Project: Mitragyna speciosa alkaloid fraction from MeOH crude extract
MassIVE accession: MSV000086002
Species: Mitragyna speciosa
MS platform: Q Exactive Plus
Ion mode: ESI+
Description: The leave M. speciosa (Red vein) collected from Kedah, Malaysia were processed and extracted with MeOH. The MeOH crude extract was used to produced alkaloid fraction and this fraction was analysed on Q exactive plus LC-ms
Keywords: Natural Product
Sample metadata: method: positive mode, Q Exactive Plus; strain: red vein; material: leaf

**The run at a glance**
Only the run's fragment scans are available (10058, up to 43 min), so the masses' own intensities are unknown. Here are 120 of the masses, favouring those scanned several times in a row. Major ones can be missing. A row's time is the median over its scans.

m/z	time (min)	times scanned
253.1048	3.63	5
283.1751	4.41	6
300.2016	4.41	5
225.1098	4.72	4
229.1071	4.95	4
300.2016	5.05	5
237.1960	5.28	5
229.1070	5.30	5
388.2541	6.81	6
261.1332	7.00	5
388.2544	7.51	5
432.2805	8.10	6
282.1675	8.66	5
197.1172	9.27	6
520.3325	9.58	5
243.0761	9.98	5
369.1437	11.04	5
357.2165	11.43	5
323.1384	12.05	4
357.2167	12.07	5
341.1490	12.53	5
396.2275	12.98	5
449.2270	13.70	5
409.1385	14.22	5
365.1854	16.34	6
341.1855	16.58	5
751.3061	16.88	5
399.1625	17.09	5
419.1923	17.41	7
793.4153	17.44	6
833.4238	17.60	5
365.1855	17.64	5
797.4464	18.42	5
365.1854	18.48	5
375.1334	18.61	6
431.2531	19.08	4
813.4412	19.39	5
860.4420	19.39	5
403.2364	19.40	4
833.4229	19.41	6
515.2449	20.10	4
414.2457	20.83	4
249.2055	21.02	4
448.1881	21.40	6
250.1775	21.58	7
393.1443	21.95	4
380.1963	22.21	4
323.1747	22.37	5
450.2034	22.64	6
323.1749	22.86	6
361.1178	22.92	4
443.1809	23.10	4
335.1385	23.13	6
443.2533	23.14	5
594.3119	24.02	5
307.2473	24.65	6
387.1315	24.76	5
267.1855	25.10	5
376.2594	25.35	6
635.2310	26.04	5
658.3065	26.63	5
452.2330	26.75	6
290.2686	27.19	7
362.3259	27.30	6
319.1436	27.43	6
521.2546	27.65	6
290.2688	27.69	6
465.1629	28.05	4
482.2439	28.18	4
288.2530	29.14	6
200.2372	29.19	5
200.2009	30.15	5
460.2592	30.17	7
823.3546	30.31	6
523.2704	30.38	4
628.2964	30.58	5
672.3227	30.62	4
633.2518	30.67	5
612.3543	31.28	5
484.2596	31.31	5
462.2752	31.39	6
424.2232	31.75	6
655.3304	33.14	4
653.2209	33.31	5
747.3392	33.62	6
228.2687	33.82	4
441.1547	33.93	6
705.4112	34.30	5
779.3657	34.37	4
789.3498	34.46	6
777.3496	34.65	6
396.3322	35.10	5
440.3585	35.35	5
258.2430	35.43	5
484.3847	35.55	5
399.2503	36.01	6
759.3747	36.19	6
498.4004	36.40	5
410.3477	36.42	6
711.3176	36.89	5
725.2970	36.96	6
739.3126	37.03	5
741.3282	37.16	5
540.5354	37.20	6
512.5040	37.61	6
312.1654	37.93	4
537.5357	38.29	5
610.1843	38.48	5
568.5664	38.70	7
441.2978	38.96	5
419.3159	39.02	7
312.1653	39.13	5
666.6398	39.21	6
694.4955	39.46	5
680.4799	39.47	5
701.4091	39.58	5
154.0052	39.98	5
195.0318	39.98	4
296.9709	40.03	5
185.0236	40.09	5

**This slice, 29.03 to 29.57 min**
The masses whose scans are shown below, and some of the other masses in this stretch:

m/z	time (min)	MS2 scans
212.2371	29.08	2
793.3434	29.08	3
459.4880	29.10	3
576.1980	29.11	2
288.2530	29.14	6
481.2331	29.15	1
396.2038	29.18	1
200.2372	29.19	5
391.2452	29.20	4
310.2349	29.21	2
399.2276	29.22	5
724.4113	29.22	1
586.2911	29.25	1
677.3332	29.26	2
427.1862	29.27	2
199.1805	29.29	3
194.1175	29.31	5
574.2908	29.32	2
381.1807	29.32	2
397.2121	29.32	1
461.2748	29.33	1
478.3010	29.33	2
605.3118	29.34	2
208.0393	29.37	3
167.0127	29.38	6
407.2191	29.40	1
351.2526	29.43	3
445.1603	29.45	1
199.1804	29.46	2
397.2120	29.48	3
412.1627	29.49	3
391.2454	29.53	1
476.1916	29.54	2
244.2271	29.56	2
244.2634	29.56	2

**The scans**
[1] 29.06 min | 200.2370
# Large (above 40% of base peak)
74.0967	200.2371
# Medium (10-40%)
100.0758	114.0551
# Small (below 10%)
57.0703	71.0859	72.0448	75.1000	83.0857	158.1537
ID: Composition C13H30N+; not identified further.

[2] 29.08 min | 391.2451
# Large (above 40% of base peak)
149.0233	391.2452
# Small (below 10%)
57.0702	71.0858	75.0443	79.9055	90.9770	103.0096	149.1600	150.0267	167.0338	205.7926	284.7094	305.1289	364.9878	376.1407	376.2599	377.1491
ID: Ion formula probably C21H36NaO5+. The call may need more than this one scan.
Candidates for C21H36O5 [M+Na]+, with the chance of each:
- 1,2r-diacetoxy-4r-hydroxy-n-heptadeca-16-yne, C#CCCCCCCCCCCCC(O)CC(COC(C)=O)OC(C)=O 0.06
- [(2R,4R)-2-acetyloxy-1-hydroxyheptadec-16-yn-4-yl] acetate, C#CCCCCCCCCCCCC(CC(CO)OC(C)=O)OC(C)=O 0.06
- 1,4r-diacetoxy-2r-hydroxy-n-heptadec-16-yne, C#CCCCCCCCCCCCC(CC(O)COC(C)=O)OC(C)=O 0.03
- not listed 0.85

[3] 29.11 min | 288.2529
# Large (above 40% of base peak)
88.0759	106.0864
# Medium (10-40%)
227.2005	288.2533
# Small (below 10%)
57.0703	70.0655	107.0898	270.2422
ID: [M+H]+ of Lauryl diethanolamide (C16H33NO3); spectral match. CCCCCCCCCCCC(=O)N(CCO)CCO Chain isomers are possible.

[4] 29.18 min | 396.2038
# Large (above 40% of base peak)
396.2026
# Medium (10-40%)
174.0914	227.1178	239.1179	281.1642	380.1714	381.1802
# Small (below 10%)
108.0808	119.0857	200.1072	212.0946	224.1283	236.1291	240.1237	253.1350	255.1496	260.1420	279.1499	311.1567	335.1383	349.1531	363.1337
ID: Probably not a sample metabolite as such: calcium adduct ion, CaC17H35NO5Na+.

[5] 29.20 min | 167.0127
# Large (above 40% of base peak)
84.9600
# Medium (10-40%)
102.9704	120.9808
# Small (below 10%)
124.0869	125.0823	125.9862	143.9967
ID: Likely inorganic or metal-containing ion.

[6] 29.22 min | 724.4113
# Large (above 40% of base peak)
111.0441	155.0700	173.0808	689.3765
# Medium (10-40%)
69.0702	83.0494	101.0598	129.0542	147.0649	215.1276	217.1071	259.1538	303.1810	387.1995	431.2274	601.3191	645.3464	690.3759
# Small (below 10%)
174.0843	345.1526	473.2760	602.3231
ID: Precursor loses H2O + NH3 to 689.3765. Ion formula probably C34H62NO15+.
Candidates for C34H58O15 [M+NH4]+, with the chance of each:
- O=C(O)CCCCC(=O)OCCOCCOCCOCCOCCOCCOCCOCCOCCOCCOCCOc1ccccc1 0.13
- not listed 0.87

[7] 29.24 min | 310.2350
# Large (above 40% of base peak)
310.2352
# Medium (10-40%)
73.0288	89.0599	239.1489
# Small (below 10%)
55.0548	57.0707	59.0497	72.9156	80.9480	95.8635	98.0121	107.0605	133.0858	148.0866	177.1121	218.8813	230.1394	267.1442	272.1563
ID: Appears at about the same time as scan 3, and together they fit one molecule, C16H33NO3, as [M+H]+ there and [M+Na]+ here. [M+Na]+ of C16H33NO3: Lauryl diethanolamide, CCCCCCCCCCCC(=O)N(CCO)CCO, or an isomer much like it. Likely class: Fatty Acyls. This ion alone may not settle the call.

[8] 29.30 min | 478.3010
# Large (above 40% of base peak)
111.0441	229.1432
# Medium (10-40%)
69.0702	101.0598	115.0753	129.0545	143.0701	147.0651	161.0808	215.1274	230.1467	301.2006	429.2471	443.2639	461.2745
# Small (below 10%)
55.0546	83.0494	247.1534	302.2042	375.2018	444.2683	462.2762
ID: Ion C23H44NO9+, likely [M+NH4]+ of C23H40O9; structure open.

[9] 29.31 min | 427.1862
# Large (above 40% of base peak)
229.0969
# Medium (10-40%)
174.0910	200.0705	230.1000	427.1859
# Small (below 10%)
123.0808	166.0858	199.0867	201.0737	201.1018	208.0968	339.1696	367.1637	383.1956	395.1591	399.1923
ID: Ion C23H27N2O6+, likely [M+H]+ of C23H26N2O6; structure open.

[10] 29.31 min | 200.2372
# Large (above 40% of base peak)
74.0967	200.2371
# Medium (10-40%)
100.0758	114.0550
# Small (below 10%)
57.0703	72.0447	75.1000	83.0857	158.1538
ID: Composition C13H30N+; not identified further.

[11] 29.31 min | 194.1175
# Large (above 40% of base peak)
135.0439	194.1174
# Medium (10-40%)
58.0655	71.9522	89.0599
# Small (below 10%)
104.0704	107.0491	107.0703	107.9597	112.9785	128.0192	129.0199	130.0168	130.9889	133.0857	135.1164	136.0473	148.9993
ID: Composition C11H16NO2+; not identified further.
Candidates for C11H16NO2 [M]+, with the chance of each:
- (4-carboxyphenyl)methyl-trimethylazanium, C[N+](C)(C)Cc1ccc(C(=O)O)cc1 0.23
- not listed 0.77

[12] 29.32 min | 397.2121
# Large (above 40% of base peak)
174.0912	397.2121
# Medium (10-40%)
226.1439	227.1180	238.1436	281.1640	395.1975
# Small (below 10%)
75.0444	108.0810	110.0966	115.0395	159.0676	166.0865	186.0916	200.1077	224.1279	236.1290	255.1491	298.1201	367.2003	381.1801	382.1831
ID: Ion C23H29N2O4+, likely [M+H]+ of C23H28N2O4; structure open.
Candidates for C23H28N2O4 [M+H]+, with the chance of each:
- Paynantheine, C=CC1CN2CCc3c([nH]c4cccc(OC)c34)C2CC1C(=COC)C(=O)OC 0.46
- not listed 0.54

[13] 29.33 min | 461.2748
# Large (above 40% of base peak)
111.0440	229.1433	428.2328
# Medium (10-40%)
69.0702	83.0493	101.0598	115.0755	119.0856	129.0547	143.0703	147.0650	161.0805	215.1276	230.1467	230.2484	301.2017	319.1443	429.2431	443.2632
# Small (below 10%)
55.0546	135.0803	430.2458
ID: Comes out with scan 8, and the two masses fit one molecule, C23H40O9, as [M+NH4]+ there and [M+H]+ here. So this ion is probably C23H41O9+.

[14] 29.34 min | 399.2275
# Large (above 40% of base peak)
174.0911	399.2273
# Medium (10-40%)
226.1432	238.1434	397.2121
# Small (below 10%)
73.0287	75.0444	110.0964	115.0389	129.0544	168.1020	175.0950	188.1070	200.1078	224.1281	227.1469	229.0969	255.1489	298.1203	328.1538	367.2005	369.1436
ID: Tentative: Mitragynine (C23H30N2O4, [M+H]+), CCC1CN2CCc3c([nH]c4cccc(OC)c34)C2CC1C(=COC)C(=O)OC, or a close isomer.

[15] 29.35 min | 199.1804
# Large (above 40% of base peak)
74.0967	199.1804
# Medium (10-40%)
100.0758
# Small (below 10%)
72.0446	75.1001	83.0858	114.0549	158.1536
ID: Ion C11H23N2O+, likely [M+H]+ of C11H22N2O; structure open.
Candidates for C11H22N2O [M+H]+, with the chance of each:
- 3-cyclohexyl-1,1-diethylurea, CCN(CC)C(=O)NC1CCCCC1 0.20
- not listed 0.80

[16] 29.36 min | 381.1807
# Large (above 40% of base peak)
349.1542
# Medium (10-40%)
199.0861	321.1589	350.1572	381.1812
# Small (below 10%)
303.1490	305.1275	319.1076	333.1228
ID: Composition C22H25N2O4+; not identified further. Possibly formed in the source.

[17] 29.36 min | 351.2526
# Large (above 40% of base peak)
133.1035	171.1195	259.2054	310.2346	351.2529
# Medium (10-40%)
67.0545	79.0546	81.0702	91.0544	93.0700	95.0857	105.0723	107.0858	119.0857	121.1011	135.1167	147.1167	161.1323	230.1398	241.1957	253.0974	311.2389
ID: Composition C21H35O4+; not identified further.

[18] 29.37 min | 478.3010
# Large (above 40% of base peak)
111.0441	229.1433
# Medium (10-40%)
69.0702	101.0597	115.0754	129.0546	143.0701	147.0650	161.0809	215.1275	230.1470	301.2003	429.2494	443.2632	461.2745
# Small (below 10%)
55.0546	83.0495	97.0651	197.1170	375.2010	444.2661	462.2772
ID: Ion C23H44NO9+, likely [M+NH4]+ of C23H40O9; structure open.

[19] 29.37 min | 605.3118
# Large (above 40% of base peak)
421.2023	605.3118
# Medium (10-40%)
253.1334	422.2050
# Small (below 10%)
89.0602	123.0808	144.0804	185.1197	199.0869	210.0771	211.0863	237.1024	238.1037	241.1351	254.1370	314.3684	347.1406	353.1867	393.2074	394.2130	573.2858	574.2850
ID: Precursor loses CH4O to 573.2858. Small ions: 144.0804 C10H10N+. No confident formula. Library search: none.

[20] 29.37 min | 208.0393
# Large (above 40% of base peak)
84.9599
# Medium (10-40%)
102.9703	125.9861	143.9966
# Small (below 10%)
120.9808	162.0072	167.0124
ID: Probably not a sample metabolite as such: calcium adduct ion, CaC7H10N3O2+.

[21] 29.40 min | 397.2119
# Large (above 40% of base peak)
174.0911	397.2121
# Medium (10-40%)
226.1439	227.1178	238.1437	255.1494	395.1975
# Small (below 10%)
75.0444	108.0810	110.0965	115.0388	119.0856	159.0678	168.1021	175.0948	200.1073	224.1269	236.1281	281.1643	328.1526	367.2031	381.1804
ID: Ion C23H29N2O4+, likely [M+H]+ of C23H28N2O4; structure open.
Candidates for C23H28N2O4 [M+H]+, with the chance of each:
- Paynantheine, C=CC1CN2CCc3c([nH]c4cccc(OC)c34)C2CC1C(=COC)C(=O)OC 0.46
- not listed 0.54

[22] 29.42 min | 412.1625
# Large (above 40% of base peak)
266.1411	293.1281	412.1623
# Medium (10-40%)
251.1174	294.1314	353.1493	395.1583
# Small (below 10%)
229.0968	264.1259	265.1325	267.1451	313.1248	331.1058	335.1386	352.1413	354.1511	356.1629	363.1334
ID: No confident formula. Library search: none.

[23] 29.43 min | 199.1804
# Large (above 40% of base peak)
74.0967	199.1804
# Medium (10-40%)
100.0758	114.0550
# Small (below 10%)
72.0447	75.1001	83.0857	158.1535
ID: Ion C11H23N2O+, likely [M+H]+ of C11H22N2O; structure open.
Candidates for C11H22N2O [M+H]+, with the chance of each:
- 3-cyclohexyl-1,1-diethylurea, CCN(CC)C(=O)NC1CCCCC1 0.20
- not listed 0.80

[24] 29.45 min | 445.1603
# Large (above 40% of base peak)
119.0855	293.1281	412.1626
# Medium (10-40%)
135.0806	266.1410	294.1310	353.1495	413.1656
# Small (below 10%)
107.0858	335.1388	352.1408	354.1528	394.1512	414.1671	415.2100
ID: Small ions: 119.0855 C9H11+, 107.0858 C8H11+. Tentative formulas, best first: C22H25N2O8+ 0.25. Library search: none.

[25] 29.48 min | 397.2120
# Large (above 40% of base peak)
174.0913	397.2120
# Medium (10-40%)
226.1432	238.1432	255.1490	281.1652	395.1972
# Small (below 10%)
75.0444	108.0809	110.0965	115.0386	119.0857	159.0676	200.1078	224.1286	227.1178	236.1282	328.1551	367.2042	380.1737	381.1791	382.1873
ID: Assigned product ions: 255.1490 C16H19N2O+, 174.0913 C11H12NO+. Ion C23H29N2O4+, likely [M+H]+ of C23H28N2O4; structure open.
Candidates for C23H28N2O4 [M+H]+, with the chance of each:
- Paynantheine, C=CC1CN2CCc3c([nH]c4cccc(OC)c34)C2CC1C(=COC)C(=O)OC 0.46
- not listed 0.54

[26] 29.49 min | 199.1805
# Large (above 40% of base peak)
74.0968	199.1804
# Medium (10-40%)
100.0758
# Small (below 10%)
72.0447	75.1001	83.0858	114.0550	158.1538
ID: Ion C11H23N2O+, likely [M+H]+ of C11H22N2O; structure open.
Candidates for C11H22N2O [M+H]+, with the chance of each:
- 3-cyclohexyl-1,1-diethylurea, CCN(CC)C(=O)NC1CCCCC1 0.20
- not listed 0.80

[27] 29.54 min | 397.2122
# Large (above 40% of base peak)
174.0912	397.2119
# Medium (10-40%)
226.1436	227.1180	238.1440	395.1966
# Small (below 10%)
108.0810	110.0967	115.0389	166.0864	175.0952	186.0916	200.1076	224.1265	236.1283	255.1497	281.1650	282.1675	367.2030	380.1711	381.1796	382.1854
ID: Fragments: 238.1440 C13H20NO3+, 174.0912 C11H12NO+. Ion C23H29N2O4+, likely [M+H]+ of C23H28N2O4; structure open.
Candidates for C23H28N2O4 [M+H]+, with the chance of each:
- Paynantheine, C=CC1CN2CCc3c([nH]c4cccc(OC)c34)C2CC1C(=COC)C(=O)OC 0.46
- not listed 0.54

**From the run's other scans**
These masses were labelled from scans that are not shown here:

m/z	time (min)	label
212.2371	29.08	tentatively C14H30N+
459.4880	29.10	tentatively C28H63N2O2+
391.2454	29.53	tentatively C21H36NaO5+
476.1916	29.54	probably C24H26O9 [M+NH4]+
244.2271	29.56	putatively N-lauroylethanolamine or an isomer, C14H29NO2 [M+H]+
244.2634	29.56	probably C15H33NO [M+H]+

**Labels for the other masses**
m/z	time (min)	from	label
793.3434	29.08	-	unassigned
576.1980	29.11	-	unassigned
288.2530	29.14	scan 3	putatively Lauryl diethanolamide or an isomer, C16H33NO3 [M+H]+, usually a lab contaminant
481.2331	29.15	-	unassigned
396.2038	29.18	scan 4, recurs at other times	probably a calcium adduct ion (perhaps background, or a peak's tail)
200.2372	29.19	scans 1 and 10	C13H30N+
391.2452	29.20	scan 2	tentatively C21H36NaO5+
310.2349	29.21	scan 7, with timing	probably [M+Na]+ of the molecule that gives 288.2530 (putatively Lauryl diethanolamide or an isomer), usually a lab contaminant
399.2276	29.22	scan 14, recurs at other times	tentatively Mitragynine or an isomer, C23H30N2O4 [M+H]+ (perhaps background, or a peak's tail)
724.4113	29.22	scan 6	tentatively C34H62NO15+
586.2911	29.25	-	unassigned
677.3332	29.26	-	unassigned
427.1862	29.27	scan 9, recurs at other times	probably C23H26N2O6 [M+H]+ (perhaps background, or a peak's tail)
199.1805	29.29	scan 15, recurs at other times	probably C11H22N2O [M+H]+ (perhaps background, or a peak's tail)
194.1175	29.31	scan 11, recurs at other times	C11H16NO2+ (perhaps background, or a peak's tail)
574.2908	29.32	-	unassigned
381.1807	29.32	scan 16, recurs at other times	C22H25N2O4+ (perhaps background, or a peak's tail)
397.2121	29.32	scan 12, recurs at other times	probably C23H28N2O4 [M+H]+ (perhaps background, or a peak's tail)
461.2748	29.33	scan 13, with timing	probably [M+H]+ of the molecule that gives 478.3010 (C23H40O9)
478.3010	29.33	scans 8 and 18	probably C23H40O9 [M+NH4]+
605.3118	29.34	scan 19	unassigned
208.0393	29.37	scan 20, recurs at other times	probably a calcium adduct ion (perhaps background, or a peak's tail)
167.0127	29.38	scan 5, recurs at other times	probably an inorganic or metal-containing ion (perhaps background, or a peak's tail)
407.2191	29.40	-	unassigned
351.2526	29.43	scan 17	C21H35O4+
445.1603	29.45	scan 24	unassigned
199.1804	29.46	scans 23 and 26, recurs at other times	probably C11H22N2O [M+H]+ (perhaps background, or a peak's tail)
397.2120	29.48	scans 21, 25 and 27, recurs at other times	probably C23H28N2O4 [M+H]+ (perhaps background, or a peak's tail)
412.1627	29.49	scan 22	unassigned

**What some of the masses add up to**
- At 29.14 min, 2 masses probably come from one molecule, putatively Lauryl diethanolamide or an isomer (C16H33NO3), usually a lab contaminant: 288.2530 [M+H]+ and 310.2349 [M+Na]+.
- At 29.33 min, 2 masses probably come from one molecule, C23H40O9: 478.3010 [M+NH4]+ and 461.2748 [M+H]+.